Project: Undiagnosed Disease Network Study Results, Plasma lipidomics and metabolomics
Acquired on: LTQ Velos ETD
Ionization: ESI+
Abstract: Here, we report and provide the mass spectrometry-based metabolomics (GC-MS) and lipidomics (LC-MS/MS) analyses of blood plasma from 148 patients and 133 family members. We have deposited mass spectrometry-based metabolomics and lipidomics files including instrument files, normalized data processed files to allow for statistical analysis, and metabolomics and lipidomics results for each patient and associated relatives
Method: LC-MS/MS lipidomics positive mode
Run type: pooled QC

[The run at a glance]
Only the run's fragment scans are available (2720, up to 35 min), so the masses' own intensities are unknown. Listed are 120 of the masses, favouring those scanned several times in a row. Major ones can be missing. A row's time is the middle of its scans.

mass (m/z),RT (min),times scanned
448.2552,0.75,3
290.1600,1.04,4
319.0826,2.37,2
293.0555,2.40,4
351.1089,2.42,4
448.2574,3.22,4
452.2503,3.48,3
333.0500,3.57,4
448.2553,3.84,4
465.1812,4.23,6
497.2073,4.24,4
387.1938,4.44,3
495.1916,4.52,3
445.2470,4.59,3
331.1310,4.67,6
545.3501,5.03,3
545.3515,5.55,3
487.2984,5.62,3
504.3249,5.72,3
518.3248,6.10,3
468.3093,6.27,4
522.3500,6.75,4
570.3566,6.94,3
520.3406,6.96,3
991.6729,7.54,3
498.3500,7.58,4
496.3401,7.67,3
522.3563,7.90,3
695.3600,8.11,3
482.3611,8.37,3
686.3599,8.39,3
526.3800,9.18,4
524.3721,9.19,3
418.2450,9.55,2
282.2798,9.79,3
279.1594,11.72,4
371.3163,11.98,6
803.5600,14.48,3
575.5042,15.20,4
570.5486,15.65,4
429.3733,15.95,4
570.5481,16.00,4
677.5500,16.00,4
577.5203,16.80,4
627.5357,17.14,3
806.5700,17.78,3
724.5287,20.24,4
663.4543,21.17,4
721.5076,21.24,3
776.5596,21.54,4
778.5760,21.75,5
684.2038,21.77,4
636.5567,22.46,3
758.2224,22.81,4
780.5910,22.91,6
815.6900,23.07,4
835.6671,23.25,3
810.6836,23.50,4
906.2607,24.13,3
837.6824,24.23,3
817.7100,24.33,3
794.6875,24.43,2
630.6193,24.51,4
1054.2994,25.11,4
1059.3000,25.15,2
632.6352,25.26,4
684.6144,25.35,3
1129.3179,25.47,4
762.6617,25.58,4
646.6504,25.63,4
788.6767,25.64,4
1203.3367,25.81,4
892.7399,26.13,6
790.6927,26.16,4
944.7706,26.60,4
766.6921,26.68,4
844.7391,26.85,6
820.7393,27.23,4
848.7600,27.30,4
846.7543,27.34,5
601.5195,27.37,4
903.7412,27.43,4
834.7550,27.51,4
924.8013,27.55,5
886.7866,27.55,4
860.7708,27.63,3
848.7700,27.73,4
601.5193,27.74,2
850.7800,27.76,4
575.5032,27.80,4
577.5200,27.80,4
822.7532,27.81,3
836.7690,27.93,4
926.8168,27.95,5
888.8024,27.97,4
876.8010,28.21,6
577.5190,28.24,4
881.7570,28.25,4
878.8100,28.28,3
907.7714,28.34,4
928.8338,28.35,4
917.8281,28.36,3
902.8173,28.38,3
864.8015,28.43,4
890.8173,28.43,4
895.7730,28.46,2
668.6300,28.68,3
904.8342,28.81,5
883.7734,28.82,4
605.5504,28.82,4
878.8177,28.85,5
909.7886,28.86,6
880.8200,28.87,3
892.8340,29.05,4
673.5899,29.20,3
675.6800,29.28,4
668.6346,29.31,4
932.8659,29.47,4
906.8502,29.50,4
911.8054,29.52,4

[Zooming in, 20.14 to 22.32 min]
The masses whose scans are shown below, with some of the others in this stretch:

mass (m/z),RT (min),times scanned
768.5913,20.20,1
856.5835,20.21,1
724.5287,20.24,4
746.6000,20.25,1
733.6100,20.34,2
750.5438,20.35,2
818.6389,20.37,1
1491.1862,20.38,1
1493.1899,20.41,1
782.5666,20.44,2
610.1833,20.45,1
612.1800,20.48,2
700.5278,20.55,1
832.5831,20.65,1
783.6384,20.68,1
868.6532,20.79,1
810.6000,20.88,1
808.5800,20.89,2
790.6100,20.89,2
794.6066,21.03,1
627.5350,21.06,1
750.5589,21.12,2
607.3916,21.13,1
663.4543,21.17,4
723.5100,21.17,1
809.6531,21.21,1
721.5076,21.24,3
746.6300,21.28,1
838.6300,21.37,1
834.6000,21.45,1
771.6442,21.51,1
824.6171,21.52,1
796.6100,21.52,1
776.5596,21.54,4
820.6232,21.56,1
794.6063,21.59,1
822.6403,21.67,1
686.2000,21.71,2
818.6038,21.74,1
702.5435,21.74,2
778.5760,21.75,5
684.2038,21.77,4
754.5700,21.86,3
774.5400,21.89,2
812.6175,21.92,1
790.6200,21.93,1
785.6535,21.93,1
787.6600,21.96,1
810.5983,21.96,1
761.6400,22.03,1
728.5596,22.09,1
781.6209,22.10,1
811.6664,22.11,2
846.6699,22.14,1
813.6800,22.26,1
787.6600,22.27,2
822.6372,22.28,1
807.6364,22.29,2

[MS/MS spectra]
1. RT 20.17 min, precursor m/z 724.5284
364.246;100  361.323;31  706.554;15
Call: Best ion formula, uncertain: C41H75NO7P+. A better scan would help confirm this.

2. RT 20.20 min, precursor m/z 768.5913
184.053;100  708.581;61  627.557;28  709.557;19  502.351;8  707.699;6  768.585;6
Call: Best ion formula, uncertain: C44H83NO7P+. A better scan would help confirm this.

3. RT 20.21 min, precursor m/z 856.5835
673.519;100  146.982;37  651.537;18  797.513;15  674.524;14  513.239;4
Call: Precursor loses C3H9N to 797.513. Tentatively the lipid PC 40:6 (C48H84NO8P, [M+Na]+).

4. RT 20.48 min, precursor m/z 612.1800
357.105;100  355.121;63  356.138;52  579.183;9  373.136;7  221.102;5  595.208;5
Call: Reads as siloxane background ion. A better scan would help confirm this.

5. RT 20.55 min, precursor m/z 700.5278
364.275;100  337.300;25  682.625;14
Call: The ion is C39H75NO7P+. Class: Glycerophospholipids. A better scan would help confirm this.

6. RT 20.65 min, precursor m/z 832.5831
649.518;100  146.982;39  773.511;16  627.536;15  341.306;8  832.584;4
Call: Precursor loses C3H9N to 773.511. Tentatively the lipid PC 38:4 (C46H84NO8P, [M+Na]+).

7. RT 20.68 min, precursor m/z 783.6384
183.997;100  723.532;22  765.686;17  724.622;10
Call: Best ion formula, uncertain: C45H88N2O6P+. A better scan would help confirm this. Much of the strong signal is not assigned to this ion.

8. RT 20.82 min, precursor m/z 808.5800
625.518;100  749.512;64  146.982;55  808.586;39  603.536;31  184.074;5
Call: Assigned ions: 749.512 C41H75NaO8P+, 146.982 C2H5NaO4P+. Best ion formula, uncertain: C44H84NNaO8P+.

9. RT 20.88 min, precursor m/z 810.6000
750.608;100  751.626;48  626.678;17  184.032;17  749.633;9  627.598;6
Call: Best ion formula, uncertain: C46H85NO8P+.

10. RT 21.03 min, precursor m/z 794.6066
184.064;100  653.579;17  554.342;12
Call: Best ion formula, uncertain: C46H85NO7P+. A better scan would help confirm this.

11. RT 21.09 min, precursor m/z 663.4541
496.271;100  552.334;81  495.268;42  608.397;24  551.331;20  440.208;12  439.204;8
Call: Likely Tris(2,4-di-tert-butylphenyl)phosphate, CC(C)(C)c1ccc(OP(=O)(Oc2ccc(C(C)(C)C)cc2C(C)(C)C)Oc2ccc(C(C)(C)C)cc2C(C)(C)C)c(C(C)(C)C)c1 (C42H63O4P, [M+H]+).

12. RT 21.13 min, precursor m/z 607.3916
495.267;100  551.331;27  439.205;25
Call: Precursor loses C4H8 to 551.331. C38H56O4P+; most likely C38H55O4P as [M+H]+. No structure assigned.
Candidates for C38H55O4P [M+H]+, with the chance of each:
CC(C)(C)c1ccc(OP(=O)(Oc2ccc(C(C)(C)C)cc2C(C)(C)C)Oc2ccc(C(C)(C)C)cc2C(C)(C)C)cc1 (in silico) (0.16)
(2-tert-butylphenyl) bis(2,4-ditert-butylphenyl) phosphate, CC(C)(C)c1ccc(OP(=O)(Oc2ccccc2C(C)(C)C)Oc2ccc(C(C)(C)C)cc2C(C)(C)C)c(C(C)(C)C)c1 (0.04)
not listed (0.80)

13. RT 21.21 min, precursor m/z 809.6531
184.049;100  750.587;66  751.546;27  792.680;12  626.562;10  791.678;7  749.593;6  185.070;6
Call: Best ion formula, uncertain: C47H90N2O6P+. A better scan would help confirm this.

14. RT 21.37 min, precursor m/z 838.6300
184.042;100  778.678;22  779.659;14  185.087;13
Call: Best ion formula, uncertain: C48H89NO8P+. A better scan would help confirm this.

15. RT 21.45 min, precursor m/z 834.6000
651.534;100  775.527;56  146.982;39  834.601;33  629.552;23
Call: Precursor loses C3H9N to 775.527. Assigned ions: 775.527 C43H77NaO8P+, 629.552 C41H73O4+, 146.982 C2H5NaO4P+. Best ion formula, uncertain: C46H86NNaO8P+. Class: Glycerophospholipids.

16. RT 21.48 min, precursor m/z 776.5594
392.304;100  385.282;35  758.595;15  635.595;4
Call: Best ion formula, uncertain: C45H79NO7P+. A better scan would help confirm this.

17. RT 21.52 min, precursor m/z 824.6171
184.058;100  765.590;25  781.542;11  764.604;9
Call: Best ion formula, uncertain: C47H87NO8P+. A better scan would help confirm this.

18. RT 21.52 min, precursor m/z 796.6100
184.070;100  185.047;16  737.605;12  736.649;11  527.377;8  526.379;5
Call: Best ion formula, uncertain: C46H85NO7P+. What was isolated is the M+2 isotope of that ion.

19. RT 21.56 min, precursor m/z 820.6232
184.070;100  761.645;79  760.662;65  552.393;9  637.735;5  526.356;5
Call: The ion is C48H87NO7P+.

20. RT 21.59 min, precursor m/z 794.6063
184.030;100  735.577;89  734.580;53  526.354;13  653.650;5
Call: Best ion formula, uncertain: C46H85NO7P+.

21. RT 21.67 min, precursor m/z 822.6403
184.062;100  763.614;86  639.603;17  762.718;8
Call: Best ion formula, uncertain: C48H89NO7P+. A better scan would help confirm this.

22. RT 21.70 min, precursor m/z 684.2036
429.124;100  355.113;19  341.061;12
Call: Reads as siloxane background ion. A better scan would help confirm this.

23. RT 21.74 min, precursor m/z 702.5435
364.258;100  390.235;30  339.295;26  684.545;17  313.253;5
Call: The ion is C39H77NO7P+.

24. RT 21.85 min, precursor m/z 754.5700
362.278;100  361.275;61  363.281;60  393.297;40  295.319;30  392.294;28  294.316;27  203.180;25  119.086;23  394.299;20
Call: Low-mass fragments fit 119.086 C9H11+.

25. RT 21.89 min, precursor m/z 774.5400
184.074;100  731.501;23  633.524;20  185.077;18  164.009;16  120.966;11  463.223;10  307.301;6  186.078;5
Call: Precursor loses C2H8NO4P to 633.524. Best ion formula, uncertain: C43H78NNaO7P+. Class: Glycerophospholipids. A better scan would help confirm this.

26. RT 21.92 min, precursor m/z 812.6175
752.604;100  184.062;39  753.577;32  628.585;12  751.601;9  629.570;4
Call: Best ion formula, uncertain: C46H87NO8P+. A better scan would help confirm this.

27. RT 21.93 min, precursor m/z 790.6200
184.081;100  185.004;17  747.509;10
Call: Tentatively the lipid HexCer 41:4;O3 (C47H85NO9, [M+H-H2O]+).

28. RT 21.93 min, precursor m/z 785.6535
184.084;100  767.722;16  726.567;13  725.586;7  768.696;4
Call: Likely the lipid SM 40:2;O2 (C45H89N2O6P, [M+H]+). A better scan would help confirm this.

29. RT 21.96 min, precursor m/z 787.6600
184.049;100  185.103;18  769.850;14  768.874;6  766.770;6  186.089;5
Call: Best ion formula, uncertain: C45H90N2O6P+. What was isolated is the M+2 isotope of that ion.

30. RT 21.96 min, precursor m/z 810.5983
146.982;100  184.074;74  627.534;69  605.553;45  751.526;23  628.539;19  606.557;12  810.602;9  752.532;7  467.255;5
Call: Precursor loses C3H9N to 751.526. The ion is C44H86NNaO8P+. A better scan would help confirm this.

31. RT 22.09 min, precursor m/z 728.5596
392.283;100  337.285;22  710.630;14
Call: The ion is C41H79NO7P+. A better scan would help confirm this.

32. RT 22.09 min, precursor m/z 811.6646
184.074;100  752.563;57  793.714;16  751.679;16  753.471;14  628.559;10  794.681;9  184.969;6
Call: Best ion formula, uncertain: C45H93N2NaO6P+. A better scan would help confirm this.

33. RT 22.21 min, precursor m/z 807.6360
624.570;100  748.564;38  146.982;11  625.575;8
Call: Precursor loses C3H9N to 748.564. Tentatively the lipid SM 40:2;O2 (C45H89N2O6P, [M+Na]+).

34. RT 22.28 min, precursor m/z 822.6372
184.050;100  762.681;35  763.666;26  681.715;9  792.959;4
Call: Best ion formula, uncertain: C48H89NO7P+. A better scan would help confirm this.

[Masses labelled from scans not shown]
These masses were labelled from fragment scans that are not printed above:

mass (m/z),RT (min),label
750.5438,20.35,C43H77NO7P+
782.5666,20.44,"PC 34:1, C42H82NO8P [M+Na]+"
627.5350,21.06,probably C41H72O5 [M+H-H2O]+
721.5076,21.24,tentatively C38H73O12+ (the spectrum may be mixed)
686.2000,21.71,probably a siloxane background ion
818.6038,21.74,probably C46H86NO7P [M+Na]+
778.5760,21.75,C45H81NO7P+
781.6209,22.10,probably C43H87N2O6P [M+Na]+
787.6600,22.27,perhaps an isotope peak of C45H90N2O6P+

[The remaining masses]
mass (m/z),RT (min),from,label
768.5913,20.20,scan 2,tentatively C44H83NO7P+
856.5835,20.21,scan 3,"tentatively PC 40:6, C48H84NO8P [M+Na]+"
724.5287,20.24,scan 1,tentatively C41H75NO7P+
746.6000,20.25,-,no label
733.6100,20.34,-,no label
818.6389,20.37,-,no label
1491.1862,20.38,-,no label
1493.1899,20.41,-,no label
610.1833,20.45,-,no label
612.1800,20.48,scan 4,probably a siloxane background ion
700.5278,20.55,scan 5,probably C39H75NO7P+
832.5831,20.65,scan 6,"tentatively PC 38:4, C46H84NO8P [M+Na]+"
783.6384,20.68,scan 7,tentatively C45H88N2O6P+ (the spectrum may be mixed)
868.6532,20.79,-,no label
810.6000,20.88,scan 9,tentatively C46H85NO8P+
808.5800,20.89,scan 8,tentatively C44H84NNaO8P+
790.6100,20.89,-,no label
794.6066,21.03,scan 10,tentatively C46H85NO7P+
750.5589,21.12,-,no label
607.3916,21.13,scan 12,probably C38H55O4P [M+H]+
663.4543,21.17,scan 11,"likely Tris(2,4-di-tert-butylphenyl)phosphate, C42H63O4P [M+H]+, usually a lab contaminant"
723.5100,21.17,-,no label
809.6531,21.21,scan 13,tentatively C47H90N2O6P+
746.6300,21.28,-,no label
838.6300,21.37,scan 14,tentatively C48H89NO8P+
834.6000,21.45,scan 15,tentatively C46H86NNaO8P+
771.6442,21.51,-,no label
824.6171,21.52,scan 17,tentatively C47H87NO8P+
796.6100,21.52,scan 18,perhaps an isotope peak of C46H85NO7P+
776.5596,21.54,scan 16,tentatively C45H79NO7P+
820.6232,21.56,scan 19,probably C48H87NO7P+
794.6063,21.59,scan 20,tentatively C46H85NO7P+
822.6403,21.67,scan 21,tentatively C48H89NO7P+
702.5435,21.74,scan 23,probably C39H77NO7P+
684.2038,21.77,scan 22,probably a siloxane background ion
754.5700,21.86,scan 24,no label
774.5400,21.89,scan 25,tentatively C43H78NNaO7P+
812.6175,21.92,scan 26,tentatively C46H87NO8P+
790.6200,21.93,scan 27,"tentatively HexCer 41:4;O3, C47H85NO9 [M+H-H2O]+"
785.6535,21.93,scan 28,"likely SM 40:2;O2, C45H89N2O6P [M+H]+"
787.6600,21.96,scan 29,perhaps an isotope peak of C45H90N2O6P+
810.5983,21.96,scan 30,probably C44H86NNaO8P+
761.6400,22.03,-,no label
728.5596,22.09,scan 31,probably C41H79NO7P+
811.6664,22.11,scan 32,tentatively C45H93N2NaO6P+
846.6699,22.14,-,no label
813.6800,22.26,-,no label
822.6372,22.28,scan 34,tentatively C48H89NO7P+
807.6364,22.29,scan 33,"tentatively SM 40:2;O2, C45H89N2O6P [M+Na]+"